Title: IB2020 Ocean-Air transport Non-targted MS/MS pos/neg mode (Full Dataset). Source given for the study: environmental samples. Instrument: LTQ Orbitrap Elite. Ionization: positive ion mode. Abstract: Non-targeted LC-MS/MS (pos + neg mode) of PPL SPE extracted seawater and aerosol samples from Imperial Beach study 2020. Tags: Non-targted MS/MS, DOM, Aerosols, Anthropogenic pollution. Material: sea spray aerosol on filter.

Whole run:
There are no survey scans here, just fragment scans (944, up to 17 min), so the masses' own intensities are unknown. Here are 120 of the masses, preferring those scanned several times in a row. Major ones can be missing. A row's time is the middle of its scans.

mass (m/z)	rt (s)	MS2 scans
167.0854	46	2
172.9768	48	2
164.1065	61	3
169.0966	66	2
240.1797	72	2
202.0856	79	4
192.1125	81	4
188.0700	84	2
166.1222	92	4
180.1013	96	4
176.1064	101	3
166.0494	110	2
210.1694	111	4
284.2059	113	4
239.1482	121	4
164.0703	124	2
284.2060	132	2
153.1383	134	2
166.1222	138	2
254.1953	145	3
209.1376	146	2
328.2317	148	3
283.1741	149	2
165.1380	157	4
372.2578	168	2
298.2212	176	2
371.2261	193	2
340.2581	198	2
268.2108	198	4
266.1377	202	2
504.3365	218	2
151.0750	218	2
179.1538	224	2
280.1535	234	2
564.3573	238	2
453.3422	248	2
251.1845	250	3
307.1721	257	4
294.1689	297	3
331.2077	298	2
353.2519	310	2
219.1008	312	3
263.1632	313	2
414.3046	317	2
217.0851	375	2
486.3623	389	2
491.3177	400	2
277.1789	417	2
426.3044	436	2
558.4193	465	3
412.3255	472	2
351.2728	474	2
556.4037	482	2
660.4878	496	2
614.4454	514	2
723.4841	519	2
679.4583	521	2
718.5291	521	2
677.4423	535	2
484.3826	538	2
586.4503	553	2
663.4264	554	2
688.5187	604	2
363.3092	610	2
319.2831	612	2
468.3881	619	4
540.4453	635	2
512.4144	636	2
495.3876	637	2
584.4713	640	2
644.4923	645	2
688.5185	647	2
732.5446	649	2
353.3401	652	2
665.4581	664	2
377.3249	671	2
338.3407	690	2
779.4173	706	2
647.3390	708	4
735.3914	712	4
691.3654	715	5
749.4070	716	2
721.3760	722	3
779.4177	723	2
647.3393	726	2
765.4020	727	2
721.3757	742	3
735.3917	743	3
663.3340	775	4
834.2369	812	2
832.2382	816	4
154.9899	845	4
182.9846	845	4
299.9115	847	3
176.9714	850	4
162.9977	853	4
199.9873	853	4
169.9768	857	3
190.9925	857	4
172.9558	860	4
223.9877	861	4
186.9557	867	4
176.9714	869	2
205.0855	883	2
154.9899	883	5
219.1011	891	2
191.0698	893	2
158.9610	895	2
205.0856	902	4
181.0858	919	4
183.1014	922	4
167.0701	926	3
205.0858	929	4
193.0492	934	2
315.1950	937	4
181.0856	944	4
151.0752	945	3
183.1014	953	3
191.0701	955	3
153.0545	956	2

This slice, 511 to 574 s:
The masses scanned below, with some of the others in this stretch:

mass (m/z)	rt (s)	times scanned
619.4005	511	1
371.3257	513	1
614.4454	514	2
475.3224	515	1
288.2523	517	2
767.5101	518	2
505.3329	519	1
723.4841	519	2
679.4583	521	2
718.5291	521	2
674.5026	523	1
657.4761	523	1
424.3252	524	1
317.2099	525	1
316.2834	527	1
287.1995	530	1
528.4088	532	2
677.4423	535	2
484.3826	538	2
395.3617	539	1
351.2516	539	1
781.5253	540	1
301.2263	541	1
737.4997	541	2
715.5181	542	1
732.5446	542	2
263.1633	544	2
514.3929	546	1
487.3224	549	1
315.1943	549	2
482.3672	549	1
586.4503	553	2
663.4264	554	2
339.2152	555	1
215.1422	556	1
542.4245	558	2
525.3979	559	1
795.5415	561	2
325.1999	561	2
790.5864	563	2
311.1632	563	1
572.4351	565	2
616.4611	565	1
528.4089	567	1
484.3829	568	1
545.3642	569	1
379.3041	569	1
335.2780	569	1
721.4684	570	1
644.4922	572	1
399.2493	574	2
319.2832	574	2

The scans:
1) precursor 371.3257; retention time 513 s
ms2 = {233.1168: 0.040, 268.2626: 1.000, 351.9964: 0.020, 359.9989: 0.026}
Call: Ion formula C21H43N2O3+; adduct and structure open. Estimated probability 0.98. Likely class: Carboxylic acids and derivatives.
Assigned peaks: m/z 268.2626 C17H34NO+

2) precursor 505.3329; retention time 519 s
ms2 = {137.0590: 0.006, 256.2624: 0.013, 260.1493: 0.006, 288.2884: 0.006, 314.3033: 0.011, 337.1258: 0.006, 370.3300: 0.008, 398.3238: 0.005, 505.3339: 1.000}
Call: Ion formula C24H50NaO9+; adduct and structure open. Another ion of the same compound would help confirm this.

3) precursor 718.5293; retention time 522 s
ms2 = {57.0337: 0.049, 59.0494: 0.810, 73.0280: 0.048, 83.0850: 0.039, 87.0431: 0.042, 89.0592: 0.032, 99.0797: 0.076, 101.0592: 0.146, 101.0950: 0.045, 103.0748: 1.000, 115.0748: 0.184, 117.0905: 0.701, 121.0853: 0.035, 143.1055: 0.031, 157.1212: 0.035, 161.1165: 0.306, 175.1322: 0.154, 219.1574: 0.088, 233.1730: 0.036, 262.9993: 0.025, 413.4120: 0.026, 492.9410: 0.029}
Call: Ion C35H76NO13+, likely [M+NH4]+ of C35H72O13; structure open. Estimated probability 0.73. Likely class: Organooxygen compounds.
Assigned peaks: m/z 57.0337 C3H5O+ | m/z 59.0494 C3H7O+ | m/z 73.0280 C3H5O2+ | m/z 87.0431 C4H7O2+ | m/z 99.0797 C6H11O+ | m/z 101.0592 C5H9O2+ | m/z 101.0950 C6H13O+ | m/z 103.0748 C5H11O2+ | m/z 115.0748 C6H11O2+ | m/z 117.0905 C6H13O2+ | m/z 161.1165 C8H17O3+ | m/z 175.1322 C9H19O3+ | m/z 219.1574 C11H23O4+

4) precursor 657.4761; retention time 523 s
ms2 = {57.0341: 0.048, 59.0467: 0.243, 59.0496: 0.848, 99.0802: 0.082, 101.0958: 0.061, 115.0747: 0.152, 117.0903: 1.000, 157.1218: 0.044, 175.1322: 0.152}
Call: [M+H]+ of C33H68O12, probably PPG (11), CC(O)COC(C)COC(C)COC(C)COC(C)COC(C)COC(C)COC(C)COC(C)COC(C)COC(C)CO. Estimated probability 0.88. Likely class: Organooxygen compounds.
Assigned peaks: m/z 57.0341 C3H5O+ | m/z 59.0496 C3H7O+ | m/z 99.0802 C6H11O+ | m/z 101.0958 C6H13O+ | m/z 115.0747 C6H11O2+ | m/z 117.0903 C6H13O2+ | m/z 157.1218 C9H17O2+ | m/z 175.1322 C9H19O3+
Possible structures for C33H68O12 [M+H]+ (probability): PPG (11), CC(O)COC(C)COC(C)COC(C)COC(C)COC(C)COC(C)COC(C)COC(C)COC(C)COC(C)CO, p=0.88 | other, p=0.12

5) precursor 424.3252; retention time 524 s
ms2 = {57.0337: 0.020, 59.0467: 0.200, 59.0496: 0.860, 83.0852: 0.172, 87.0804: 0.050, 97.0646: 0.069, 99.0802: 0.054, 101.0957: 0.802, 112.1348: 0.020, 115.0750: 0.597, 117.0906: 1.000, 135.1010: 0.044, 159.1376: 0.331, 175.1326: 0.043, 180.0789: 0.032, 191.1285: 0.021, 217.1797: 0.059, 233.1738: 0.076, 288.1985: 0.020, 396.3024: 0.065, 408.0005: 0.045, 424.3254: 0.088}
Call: Ion C21H46NO7+, likely [M+NH4]+ of C21H42O7; structure open. Estimated probability 0.90.
Assigned peaks: m/z 59.0496 C3H7O+ | m/z 83.0852 C6H11+ | m/z 87.0804 C5H11O+ | m/z 97.0646 C6H9O+ | m/z 99.0802 C6H11O+ | m/z 101.0957 C6H13O+ | m/z 115.0750 C6H11O2+ | m/z 117.0906 C6H13O2+ | m/z 135.1010 C6H15O3+ | m/z 159.1376 C9H19O2+ | m/z 175.1326 C9H19O3+ | m/z 217.1797 C12H25O3+ | m/z 233.1738 C12H25O4+ | m/z 424.3254 C21H46NO7+ precursor

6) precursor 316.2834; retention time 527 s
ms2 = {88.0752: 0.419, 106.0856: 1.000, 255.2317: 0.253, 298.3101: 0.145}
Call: Ion C18H38NO3+, likely [M+H]+ of C18H37NO3; structure open. Estimated probability 0.75. Likely class: Fatty Acyls.
Assigned peaks: m/z 88.0752 C4H10NO+ | m/z 106.0856 C4H12NO2+ | m/z 255.2317 C16H31O2+
Possible structures for C18H37NO3 [M+H]+ (probability): N,N-bis(2-hydroxyethyl)tetradecanamide, CCCCCCCCCCCCCC(=O)N(CCO)CCO, p=0.50 | other, p=0.50

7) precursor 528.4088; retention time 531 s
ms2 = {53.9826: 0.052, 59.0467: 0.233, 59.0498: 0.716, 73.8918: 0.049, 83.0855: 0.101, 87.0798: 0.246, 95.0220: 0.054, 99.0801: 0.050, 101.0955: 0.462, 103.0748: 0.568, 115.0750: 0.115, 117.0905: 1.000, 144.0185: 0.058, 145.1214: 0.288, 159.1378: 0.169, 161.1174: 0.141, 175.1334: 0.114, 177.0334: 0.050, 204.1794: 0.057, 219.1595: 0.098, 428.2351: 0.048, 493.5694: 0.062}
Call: Ion C26H58NO9+, likely [M+NH4]+ of C26H54O9; structure open. Estimated probability 0.92. Likely class: Organooxygen compounds.
Assigned peaks: m/z 59.0498 C3H7O+ | m/z 83.0855 C6H11+ | m/z 87.0798 C5H11O+ | m/z 99.0801 C6H11O+ | m/z 101.0955 C6H13O+ | m/z 103.0748 C5H11O2+ | m/z 115.0750 C6H11O2+ | m/z 117.0905 C6H13O2+ | m/z 145.1214 C8H17O2+ | m/z 159.1378 C9H19O2+ | m/z 161.1174 C8H17O3+
Possible structures for C26H54O9 [M+NH4]+ (probability): CCOC(C)COC(C)COC(C)COC(C)COC(C)COC(C)COC(C)COC(C)CO, p=0.24 | CCOCC(C)OCC(C)OCC(C)OCC(C)OCC(C)OCC(C)OCC(C)OCC(C)O, p=0.14 | other, p=0.62

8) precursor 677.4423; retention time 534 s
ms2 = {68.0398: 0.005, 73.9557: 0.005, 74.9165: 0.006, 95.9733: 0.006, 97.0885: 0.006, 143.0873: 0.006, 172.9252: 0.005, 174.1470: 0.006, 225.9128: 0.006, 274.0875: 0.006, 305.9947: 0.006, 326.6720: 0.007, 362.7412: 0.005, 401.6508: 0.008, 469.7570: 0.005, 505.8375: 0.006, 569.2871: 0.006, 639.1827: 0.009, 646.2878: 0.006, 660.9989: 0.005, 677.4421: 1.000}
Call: Ion formula C33H66NaO12+; adduct and structure open. Another ion of the same compound would help confirm this.

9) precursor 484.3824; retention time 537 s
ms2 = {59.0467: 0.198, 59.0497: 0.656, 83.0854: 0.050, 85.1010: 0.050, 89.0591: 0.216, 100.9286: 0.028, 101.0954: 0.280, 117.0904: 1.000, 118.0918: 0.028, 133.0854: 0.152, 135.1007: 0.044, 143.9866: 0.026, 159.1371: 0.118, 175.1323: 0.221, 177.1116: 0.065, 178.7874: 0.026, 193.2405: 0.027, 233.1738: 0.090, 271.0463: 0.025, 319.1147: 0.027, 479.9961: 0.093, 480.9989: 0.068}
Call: Ion C24H54NO8+, likely [M+NH4]+ of C24H50O8; structure open. Estimated probability 0.92. Likely class: Organooxygen compounds.
Assigned peaks: m/z 59.0497 C3H7O+ | m/z 83.0854 C6H11+ | m/z 85.1010 C6H13+ | m/z 89.0591 C4H9O2+ | m/z 101.0954 C6H13O+ | m/z 117.0904 C6H13O2+ | m/z 133.0854 C6H13O3+ | m/z 135.1007 C6H15O3+ | m/z 159.1371 C9H19O2+ | m/z 175.1323 C9H19O3+ | m/z 177.1116 C8H17O4+ | m/z 233.1738 C12H25O4+
Possible structures for C24H50O8 [M+NH4]+ (probability): CCCOC(C)COC(C)COC(C)COC(C)COC(C)COC(C)COC(C)CO, p=0.27 | CC(O)COC(C)COC(C)COC(C)COC(C)COC(C)COC(C)COC(C)C (in silico), p=0.13 | other, p=0.60

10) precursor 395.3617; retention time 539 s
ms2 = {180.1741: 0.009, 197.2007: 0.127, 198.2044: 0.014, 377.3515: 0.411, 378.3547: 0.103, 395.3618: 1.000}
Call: Ion formula C24H47N2O2+; adduct and structure open. Estimated probability 0.99.
Assigned peaks: m/z 197.2007 C12H25N2+ | m/z 377.3515 C24H45N2O+ | m/z 395.3618 C24H47N2O2+ precursor

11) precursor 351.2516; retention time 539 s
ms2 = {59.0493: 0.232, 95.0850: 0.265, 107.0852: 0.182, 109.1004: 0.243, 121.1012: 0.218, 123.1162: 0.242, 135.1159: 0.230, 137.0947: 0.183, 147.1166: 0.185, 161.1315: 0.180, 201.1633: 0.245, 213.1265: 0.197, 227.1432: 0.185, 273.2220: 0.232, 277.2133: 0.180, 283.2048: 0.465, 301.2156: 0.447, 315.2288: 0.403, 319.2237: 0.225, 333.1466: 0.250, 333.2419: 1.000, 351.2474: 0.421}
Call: Ion C21H35O4+, likely [M+H]+ of C21H34O4; structure open. Estimated probability 0.91.
Assigned peaks: m/z 59.0493 C3H7O+ | m/z 95.0850 C7H11+ | m/z 107.0852 C8H11+ | m/z 109.1004 C8H13+ | m/z 121.1012 C9H13+ | m/z 123.1162 C9H15+ | m/z 135.1159 C10H15+ | m/z 137.0947 C9H13O+ | m/z 147.1166 C11H15+ | m/z 161.1315 C12H17+ | m/z 201.1633 C15H21+ | m/z 283.2048 C20H27O+ | m/z 301.2156 C20H29O2+ | m/z 333.2419 C21H33O3+ | m/z 351.2474 C21H35O4+ precursor

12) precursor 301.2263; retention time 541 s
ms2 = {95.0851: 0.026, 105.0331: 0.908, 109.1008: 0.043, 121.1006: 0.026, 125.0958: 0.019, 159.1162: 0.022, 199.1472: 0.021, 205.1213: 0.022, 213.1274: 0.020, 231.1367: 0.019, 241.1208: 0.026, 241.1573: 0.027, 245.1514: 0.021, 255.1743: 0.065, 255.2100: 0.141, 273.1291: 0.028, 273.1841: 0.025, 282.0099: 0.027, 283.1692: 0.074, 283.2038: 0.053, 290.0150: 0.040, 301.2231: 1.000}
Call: Formula candidates: C19H29N2O+, score 0.48.

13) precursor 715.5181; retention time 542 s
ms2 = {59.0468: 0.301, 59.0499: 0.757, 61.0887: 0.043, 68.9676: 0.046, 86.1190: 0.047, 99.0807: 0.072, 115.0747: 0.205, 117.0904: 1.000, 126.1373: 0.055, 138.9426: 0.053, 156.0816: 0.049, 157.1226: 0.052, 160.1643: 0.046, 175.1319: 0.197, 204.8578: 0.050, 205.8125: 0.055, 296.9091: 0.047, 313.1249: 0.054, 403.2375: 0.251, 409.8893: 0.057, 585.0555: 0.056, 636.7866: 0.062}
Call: Best ion formula, uncertain: C36H75O13+. A better scan would help confirm this. Estimated probability 0.84.
Assigned peaks: m/z 59.0499 C3H7O+ | m/z 99.0807 C6H11O+ | m/z 115.0747 C6H11O2+ | m/z 117.0904 C6H13O2+ | m/z 157.1226 C9H17O2+ | m/z 175.1319 C9H19O3+
Possible structures for C36H74O13 [M+H]+ (probability): PPG (12), CC(O)COC(C)COC(C)COC(C)COC(C)COC(C)COC(C)COC(C)COC(C)COC(C)COC(C)COC(C)CO, p=0.08 | OCCCOCCCOCCCOCCCOCCCOCCCOCCCOCCCOCCCOCCCOCCCOCCCO, p=0.04 | COCCCOCCCOCC(CCOCCCOCCCO)(CCOCCCOCCCOCCCO)COCCCOCCCOC, p=0.03 | other, p=0.85

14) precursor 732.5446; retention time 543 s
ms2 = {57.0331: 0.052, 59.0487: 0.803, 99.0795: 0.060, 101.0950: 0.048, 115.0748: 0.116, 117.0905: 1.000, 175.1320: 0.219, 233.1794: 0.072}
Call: C36H74O13, seen as [M+NH4]+; assigned to PPG (12), CC(O)COC(C)COC(C)COC(C)COC(C)COC(C)COC(C)COC(C)COC(C)COC(C)COC(C)COC(C)CO. Estimated probability 0.95. Likely class: Organooxygen compounds.
Assigned peaks: m/z 57.0331 C3H5O+ | m/z 59.0487 C3H7O+ | m/z 99.0795 C6H11O+ | m/z 101.0950 C6H13O+ | m/z 115.0748 C6H11O2+ | m/z 117.0905 C6H13O2+ | m/z 175.1320 C9H19O3+
Possible structures for C36H74O13 [M+NH4]+ (probability): PPG (12), CC(O)COC(C)COC(C)COC(C)COC(C)COC(C)COC(C)COC(C)COC(C)COC(C)COC(C)COC(C)CO, p=0.95 | other, p=0.05

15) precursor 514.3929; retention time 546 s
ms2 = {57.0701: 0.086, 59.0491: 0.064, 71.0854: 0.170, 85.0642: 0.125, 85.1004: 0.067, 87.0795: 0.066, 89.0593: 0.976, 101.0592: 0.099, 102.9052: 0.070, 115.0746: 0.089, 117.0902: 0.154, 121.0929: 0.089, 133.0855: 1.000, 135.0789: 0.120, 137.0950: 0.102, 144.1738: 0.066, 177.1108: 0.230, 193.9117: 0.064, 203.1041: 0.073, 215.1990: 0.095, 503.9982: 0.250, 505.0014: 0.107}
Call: Ion C25H56NO9+, likely [M+NH4]+ of C25H52O9; structure open. Estimated probability 0.75.
Assigned peaks: m/z 57.0701 C4H9+ | m/z 59.0491 C3H7O+ | m/z 71.0854 C5H11+ | m/z 85.0642 C5H9O+ | m/z 85.1004 C6H13+ | m/z 87.0795 C5H11O+ | m/z 89.0593 C4H9O2+ | m/z 101.0592 C5H9O2+ | m/z 115.0746 C6H11O2+ | m/z 117.0902 C6H13O2+ | m/z 133.0855 C6H13O3+ | m/z 137.0950 C9H13O+ | m/z 177.1108 C8H17O4+ | m/z 215.1990 C13H27O2+
Possible structures for C25H52O9 [M+NH4]+ (probability): CCCCCCCCCOCCOCCOCCOCCOCCOCCOCCOCCO, p=0.38 | other, p=0.62

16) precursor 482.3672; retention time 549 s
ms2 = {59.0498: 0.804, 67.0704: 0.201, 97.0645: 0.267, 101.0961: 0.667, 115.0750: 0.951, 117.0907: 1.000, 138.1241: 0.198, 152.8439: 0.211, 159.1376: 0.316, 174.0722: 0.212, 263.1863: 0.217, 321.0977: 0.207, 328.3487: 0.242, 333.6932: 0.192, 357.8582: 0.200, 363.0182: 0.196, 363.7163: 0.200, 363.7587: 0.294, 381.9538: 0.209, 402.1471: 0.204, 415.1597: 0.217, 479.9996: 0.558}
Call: Best ion formula, uncertain: C24H52NO8+. A better scan would help confirm this.

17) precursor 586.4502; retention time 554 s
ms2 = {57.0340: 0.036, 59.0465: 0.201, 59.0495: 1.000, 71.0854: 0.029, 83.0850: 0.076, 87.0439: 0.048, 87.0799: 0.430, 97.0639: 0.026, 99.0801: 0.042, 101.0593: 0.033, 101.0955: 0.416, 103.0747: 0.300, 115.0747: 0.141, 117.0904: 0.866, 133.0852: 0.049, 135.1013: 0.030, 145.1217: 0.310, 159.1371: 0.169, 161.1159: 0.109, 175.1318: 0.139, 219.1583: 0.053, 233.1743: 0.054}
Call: Ion C29H64NO10+, likely [M+NH4]+ of C29H60O10; structure open. Estimated probability 0.92. Likely class: Organooxygen compounds.
Assigned peaks: m/z 59.0495 C3H7O+ | m/z 83.0850 C6H11+ | m/z 87.0439 C4H7O2+ | m/z 87.0799 C5H11O+ | m/z 99.0801 C6H11O+ | m/z 101.0955 C6H13O+ | m/z 103.0747 C5H11O2+ | m/z 115.0747 C6H11O2+ | m/z 117.0904 C6H13O2+ | m/z 133.0852 C6H13O3+ | m/z 145.1217 C8H17O2+ | m/z 159.1371 C9H19O2+ | m/z 161.1159 C8H17O3+ | m/z 175.1318 C9H19O3+ | m/z 219.1583 C11H23O4+ | m/z 233.1743 C12H25O4+
Possible structures for C29H60O10 [M+NH4]+ (probability): CCOCC(C)OCC(C)OCC(C)OCC(C)OCC(C)OCC(C)OCC(C)OCC(C)OCC(C)O, p=0.08 | CCOC(C)COC(C)COC(C)COC(C)COC(C)COC(C)COC(C)COC(C)COC(C)CO, p=0.06 | other, p=0.86

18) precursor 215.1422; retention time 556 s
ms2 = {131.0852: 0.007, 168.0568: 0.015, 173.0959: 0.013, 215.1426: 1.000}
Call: Best ion formula, uncertain: C15H19O+. Estimated probability 0.86.
Assigned peaks: m/z 131.0852 C10H11+ | m/z 173.0959 C12H13O+ | m/z 215.1426 C15H19O+ precursor

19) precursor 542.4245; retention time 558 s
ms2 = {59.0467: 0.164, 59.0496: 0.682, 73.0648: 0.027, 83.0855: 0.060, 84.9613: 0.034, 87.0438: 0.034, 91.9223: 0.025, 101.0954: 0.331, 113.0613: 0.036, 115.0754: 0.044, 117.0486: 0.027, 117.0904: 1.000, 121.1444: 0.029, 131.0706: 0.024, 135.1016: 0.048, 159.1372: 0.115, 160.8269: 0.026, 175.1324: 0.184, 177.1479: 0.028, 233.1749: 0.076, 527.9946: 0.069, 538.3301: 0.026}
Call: Ion C27H60NO9+, likely [M+NH4]+ of C27H56O9; structure open. Estimated probability 0.94. Likely class: Organooxygen compounds.
Assigned peaks: m/z 59.0496 C3H7O+ | m/z 83.0855 C6H11+ | m/z 101.0954 C6H13O+ | m/z 115.0754 C6H11O2+ | m/z 117.0904 C6H13O2+ | m/z 135.1016 C6H15O3+ | m/z 159.1372 C9H19O2+ | m/z 175.1324 C9H19O3+
Possible structures for C27H56O9 [M+NH4]+ (probability): CCCOC(C)COC(C)COC(C)COC(C)COC(C)COC(C)COC(C)COC(C)CO, p=0.22 | CC(O)COC(C)COC(C)COC(C)COC(C)COC(C)COC(C)COC(C)COC(C)C (in silico), p=0.16 | other, p=0.62

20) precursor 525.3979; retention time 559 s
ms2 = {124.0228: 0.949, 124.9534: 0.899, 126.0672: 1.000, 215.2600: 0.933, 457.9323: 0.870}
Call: Best ion formula, uncertain: C27H57O9+. A better scan would help confirm this.

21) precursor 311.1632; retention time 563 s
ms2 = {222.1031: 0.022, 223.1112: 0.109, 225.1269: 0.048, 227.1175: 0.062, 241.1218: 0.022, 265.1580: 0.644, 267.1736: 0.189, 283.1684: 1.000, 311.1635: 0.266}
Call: Ion formula C20H23O3+; adduct and structure open. Estimated probability 0.97.
Assigned peaks: m/z 223.1112 C16H15O+ | m/z 225.1269 C16H17O+ | m/z 265.1580 C19H21O+ | m/z 267.1736 C19H23O+ | m/z 283.1684 C19H23O2+ | m/z 311.1635 C20H23O3+ precursor

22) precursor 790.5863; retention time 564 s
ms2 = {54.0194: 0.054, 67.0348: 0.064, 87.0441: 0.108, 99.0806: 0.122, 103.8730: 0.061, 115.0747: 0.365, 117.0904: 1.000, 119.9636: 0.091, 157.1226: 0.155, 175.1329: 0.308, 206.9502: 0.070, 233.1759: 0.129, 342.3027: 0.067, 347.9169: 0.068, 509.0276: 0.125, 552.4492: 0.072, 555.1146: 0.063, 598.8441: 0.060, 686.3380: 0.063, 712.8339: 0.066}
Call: Tentatively CC(O)COC(C)COC(C)COC(C)COC(C)COC(C)COC(C)COC(C)COC(C)COC(C)COC(C)COC(C)COC(C)CO (C39H80O14, [M+NH4]+). Estimated probability 0.69. Likely class: Organooxygen compounds. A better scan would help confirm this.
Assigned peaks: m/z 87.0441 C4H7O2+ | m/z 99.0806 C6H11O+ | m/z 115.0747 C6H11O2+ | m/z 117.0904 C6H13O2+ | m/z 157.1226 C9H17O2+ | m/z 175.1329 C9H19O3+ | m/z 233.1759 C15H23NO+•
Possible structures for C39H80O14 [M+NH4]+ (probability): CC(O)COC(C)COC(C)COC(C)COC(C)COC(C)COC(C)COC(C)COC(C)COC(C)COC(C)COC(C)COC(C)CO, p=0.69 | other, p=0.31

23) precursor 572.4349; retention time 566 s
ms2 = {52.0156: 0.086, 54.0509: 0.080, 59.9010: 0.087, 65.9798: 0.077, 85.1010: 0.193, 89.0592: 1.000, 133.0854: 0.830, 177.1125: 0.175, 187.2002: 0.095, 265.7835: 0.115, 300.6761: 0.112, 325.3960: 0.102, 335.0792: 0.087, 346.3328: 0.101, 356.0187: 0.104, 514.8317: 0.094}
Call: Ion C28H62NO10+, likely [M+NH4]+ of C28H58O10; structure open. Estimated probability 0.93. Likely class: Organooxygen compounds. A better scan would help confirm this.
Assigned peaks: m/z 85.1010 C6H13+ | m/z 89.0592 C4H9O2+ | m/z 133.0854 C6H13O3+
Possible structures for C28H58O10 [M+NH4]+ (probability): CCCCCCCCOCC(C)OCC(C)OCCOCCOCCOCCOCCOCCOCCO (in silico), p=0.12 | CCCCCCCCCCOCCOCCOCCOCCOCCOCCOCCOCCOCCO, p=0.03 | other, p=0.85

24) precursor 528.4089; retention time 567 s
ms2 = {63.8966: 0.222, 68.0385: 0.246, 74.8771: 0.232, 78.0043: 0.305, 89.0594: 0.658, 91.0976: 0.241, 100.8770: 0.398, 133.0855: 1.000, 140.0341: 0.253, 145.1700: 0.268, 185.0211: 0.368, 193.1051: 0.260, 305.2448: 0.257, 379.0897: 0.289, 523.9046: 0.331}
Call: Best ion formula, uncertain: C26H58NO9+.

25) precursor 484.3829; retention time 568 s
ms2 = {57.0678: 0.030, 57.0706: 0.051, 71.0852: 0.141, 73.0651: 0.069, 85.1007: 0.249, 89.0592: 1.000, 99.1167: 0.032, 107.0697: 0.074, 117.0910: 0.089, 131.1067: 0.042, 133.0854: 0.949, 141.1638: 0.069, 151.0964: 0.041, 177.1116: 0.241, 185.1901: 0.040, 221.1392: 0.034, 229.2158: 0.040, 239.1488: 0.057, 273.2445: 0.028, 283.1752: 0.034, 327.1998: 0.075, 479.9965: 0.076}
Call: [M+NH4]+ of C24H50O8; a weak lead is CCCCCCCCCCOCCOCCOCCOCCOCCOCCOCCO or something close to it. Estimated probability 0.66. Likely class: Organooxygen compounds.
Assigned peaks: m/z 57.0706 C4H9+ | m/z 71.0852 C5H11+ | m/z 73.0651 C4H9O+ | m/z 85.1007 C6H13+ | m/z 89.0592 C4H9O2+ | m/z 107.0697 C4H11O3+ | m/z 117.0910 C6H13O2+ | m/z 131.1067 C7H15O2+ | m/z 133.0854 C6H13O3+ | m/z 141.1638 C10H21+ | m/z 151.0964 C6H15O4+ | m/z 177.1116 C8H17O4+ | m/z 239.1488 C10H23O6+ | m/z 327.1998 C14H31O8+

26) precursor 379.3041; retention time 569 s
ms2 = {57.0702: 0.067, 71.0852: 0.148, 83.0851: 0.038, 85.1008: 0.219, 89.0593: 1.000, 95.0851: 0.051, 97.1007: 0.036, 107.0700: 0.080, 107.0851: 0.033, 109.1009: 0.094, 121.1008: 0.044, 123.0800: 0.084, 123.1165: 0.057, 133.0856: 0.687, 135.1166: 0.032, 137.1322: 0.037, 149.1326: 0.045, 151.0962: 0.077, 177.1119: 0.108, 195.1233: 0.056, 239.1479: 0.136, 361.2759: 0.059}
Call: [M+H]+ of C20H42O6; a weak lead is 2-[2-[2-[2-(2-decoxyethoxy)ethoxy]ethoxy]ethoxy]ethanol, CCCCCCCCCCOCCOCCOCCOCCOCCO or something close to it. Estimated probability 0.60. Likely class: Organooxygen compounds.
Assigned peaks: m/z 57.0702 C4H9+ | m/z 71.0852 C5H11+ | m/z 85.1008 C6H13+ | m/z 89.0593 C4H9O2+ | m/z 95.0851 C7H11+ | m/z 107.0700 C4H11O3+ | m/z 109.1009 C8H13+ | m/z 121.1008 C9H13+ | m/z 123.0800 C8H11O+ | m/z 123.1165 C9H15+ | m/z 133.0856 C6H13O3+ | m/z 149.1326 C11H17+ | m/z 151.0962 C6H15O4+ | m/z 177.1119 C8H17O4+ | m/z 239.1479 C10H23O6+

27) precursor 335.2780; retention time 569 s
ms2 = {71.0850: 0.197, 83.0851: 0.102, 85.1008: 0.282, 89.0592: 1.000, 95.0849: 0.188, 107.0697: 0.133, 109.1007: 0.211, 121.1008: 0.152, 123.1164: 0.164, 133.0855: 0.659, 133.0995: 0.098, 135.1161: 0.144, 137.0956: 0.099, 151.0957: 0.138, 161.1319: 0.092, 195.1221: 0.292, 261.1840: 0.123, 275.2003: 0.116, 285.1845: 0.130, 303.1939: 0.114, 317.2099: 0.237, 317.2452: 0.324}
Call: Best ion formula, uncertain: C18H39O5+. Estimated probability 0.64. Likely class: Organooxygen compounds.
Assigned peaks: m/z 71.0850 C5H11+ | m/z 83.0851 C6H11+ | m/z 85.1008 C6H13+ | m/z 95.0849 C7H11+ | m/z 107.0697 C4H11O3+ | m/z 109.1007 C8H13+ | m/z 121.1008 C9H13+ | m/z 123.1164 C9H15+ | m/z 135.1161 C10H15+ | m/z 137.0956 C9H13O+ | m/z 151.0957 C6H15O4+ | m/z 161.1319 C12H17+ | m/z 195.1221 C8H19O5+
Possible structures for C18H38O5 [M+H]+ (probability): 2-[2-[2-(2-decoxyethoxy)ethoxy]ethoxy]ethanol, CCCCCCCCCCOCCOCCOCCOCCO, p=0.20 | other, p=0.80

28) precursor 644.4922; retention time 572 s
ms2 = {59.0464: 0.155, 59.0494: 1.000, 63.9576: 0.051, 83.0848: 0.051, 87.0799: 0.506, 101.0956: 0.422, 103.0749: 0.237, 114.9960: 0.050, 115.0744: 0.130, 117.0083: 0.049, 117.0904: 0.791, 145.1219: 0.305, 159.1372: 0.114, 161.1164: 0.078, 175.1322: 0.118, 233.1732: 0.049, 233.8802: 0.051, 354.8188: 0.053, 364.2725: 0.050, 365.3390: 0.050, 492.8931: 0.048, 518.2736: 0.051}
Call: Ion C32H70NO11+, likely [M+NH4]+ of C32H66O11; structure open. Estimated probability 0.87. Likely class: Organooxygen compounds. A better scan would help confirm this.
Assigned peaks: m/z 59.0494 C3H7O+ | m/z 83.0848 C6H11+ | m/z 87.0799 C5H11O+ | m/z 101.0956 C6H13O+ | m/z 103.0749 C5H11O2+ | m/z 115.0744 C6H11O2+ | m/z 117.0904 C6H13O2+ | m/z 145.1219 C8H17O2+ | m/z 159.1372 C9H19O2+ | m/z 161.1164 C8H17O3+ | m/z 175.1322 C9H19O3+ | m/z 233.1732 C12H25O4+
Possible structures for C32H66O11 [M+NH4]+ (probability): CCCCCCCCCCCCOCCOCCOCCOCCOCCOCCOCCOCCOCCOCCO, p=0.43 | other, p=0.57

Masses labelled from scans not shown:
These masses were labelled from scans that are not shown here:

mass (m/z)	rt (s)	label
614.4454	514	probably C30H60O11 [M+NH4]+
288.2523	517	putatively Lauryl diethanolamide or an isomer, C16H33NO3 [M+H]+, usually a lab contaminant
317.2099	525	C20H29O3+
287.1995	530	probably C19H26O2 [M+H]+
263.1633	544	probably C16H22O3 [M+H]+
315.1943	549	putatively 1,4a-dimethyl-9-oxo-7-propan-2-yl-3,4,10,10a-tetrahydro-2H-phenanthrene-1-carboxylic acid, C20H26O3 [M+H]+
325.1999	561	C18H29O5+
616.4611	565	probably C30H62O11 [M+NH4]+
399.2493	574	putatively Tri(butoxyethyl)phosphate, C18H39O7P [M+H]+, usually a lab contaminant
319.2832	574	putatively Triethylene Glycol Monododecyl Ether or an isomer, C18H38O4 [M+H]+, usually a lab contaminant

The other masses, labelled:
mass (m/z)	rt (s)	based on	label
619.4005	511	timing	probably [M+Na]+ of the molecule that gives 614.4454 (C30H60O11)
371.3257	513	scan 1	C21H43N2O3+
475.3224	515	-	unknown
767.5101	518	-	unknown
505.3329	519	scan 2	probably C24H50NaO9+
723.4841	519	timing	probably [M+Na]+ of the molecule that gives 718.5291 (C35H72O13)
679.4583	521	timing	probably [M+Na]+ of the molecule that gives 657.4761 (likely PPG (11)), usually a lab contaminant
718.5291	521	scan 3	probably C35H72O13 [M+NH4]+
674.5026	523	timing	probably [M+NH4]+ of the molecule that gives 657.4761 (likely PPG (11)), usually a lab contaminant
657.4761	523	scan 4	likely PPG (11), C33H68O12 [M+H]+, usually a lab contaminant
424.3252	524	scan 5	probably C21H42O7 [M+NH4]+
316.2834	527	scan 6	probably C18H37NO3 [M+H]+
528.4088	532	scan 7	probably C26H54O9 [M+NH4]+
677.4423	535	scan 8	probably C33H66NaO12+
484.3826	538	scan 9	probably C24H50O8 [M+NH4]+
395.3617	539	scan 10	C24H47N2O2+
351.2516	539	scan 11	probably C21H34O4 [M+H]+
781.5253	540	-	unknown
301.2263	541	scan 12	unknown
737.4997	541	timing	probably [M+Na]+ of the molecule that gives 732.5446 (PPG (12)), usually a lab contaminant
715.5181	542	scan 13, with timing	probably [M+H]+ of the molecule that gives 732.5446 (PPG (12)), usually a lab contaminant
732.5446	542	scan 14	PPG (12), C36H74O13 [M+NH4]+, usually a lab contaminant
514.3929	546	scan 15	probably C25H52O9 [M+NH4]+
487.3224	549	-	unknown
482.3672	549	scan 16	tentatively C24H52NO8+
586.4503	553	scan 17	probably C29H60O10 [M+NH4]+
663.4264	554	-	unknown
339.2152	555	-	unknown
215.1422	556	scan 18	tentatively C15H19O+
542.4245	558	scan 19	probably C27H56O9 [M+NH4]+
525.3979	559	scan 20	tentatively C27H57O9+
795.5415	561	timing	probably [M+Na]+ of the molecule that gives 790.5864 (C39H80O14), usually a lab contaminant
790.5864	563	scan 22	tentatively CC(O)COC(C)COC(C)COC(C)COC(C)COC(C)COC(C)COC(C)COC(C)COC(C)COC(C)COC(C)COC(C)CO, C39H80O14 [M+NH4]+, usually a lab contaminant
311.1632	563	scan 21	C20H23O3+
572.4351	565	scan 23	probably C28H58O10 [M+NH4]+
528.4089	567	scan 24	tentatively C26H58NO9+
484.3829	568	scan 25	tentatively CCCCCCCCCCOCCOCCOCCOCCOCCOCCOCCO or an isomer, C24H50O8 [M+NH4]+, usually a lab contaminant
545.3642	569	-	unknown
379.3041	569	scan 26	tentatively 2-[2-[2-[2-(2-decoxyethoxy)ethoxy]ethoxy]ethoxy]ethanol or an isomer, C20H42O6 [M+H]+, usually a lab contaminant
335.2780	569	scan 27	tentatively C18H39O5+
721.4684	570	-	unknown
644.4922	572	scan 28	probably C32H66O11 [M+NH4]+, in a PEG-type series, so probably a contaminant

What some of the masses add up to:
- At 514 s, 2 masses probably come from one molecule, C30H60O11: 614.4454 [M+NH4]+ and 619.4005 [M+Na]+.
- At 521 s, 2 masses probably come from one molecule, C35H72O13: 718.5291 [M+NH4]+ and 723.4841 [M+Na]+.
- At 523 s, 3 masses probably come from one molecule, likely PPG (11) (C33H68O12), usually a lab contaminant: 657.4761 [M+H]+, 679.4583 [M+Na]+ and 674.5026 [M+NH4]+.
- At 542 s, 3 masses probably come from one molecule, PPG (12) (C36H74O13), usually a lab contaminant: 732.5446 [M+NH4]+, 715.5181 [M+H]+ and 737.4997 [M+Na]+.
- At 563 s, 2 masses probably come from one molecule, tentatively CC(O)COC(C)COC(C)COC(C)COC(C)COC(C)COC(C)COC(C)COC(C)COC(C)COC(C)COC(C)COC(C)CO (C39H80O14), usually a lab contaminant: 790.5864 [M+NH4]+ and 795.5415 [M+Na]+.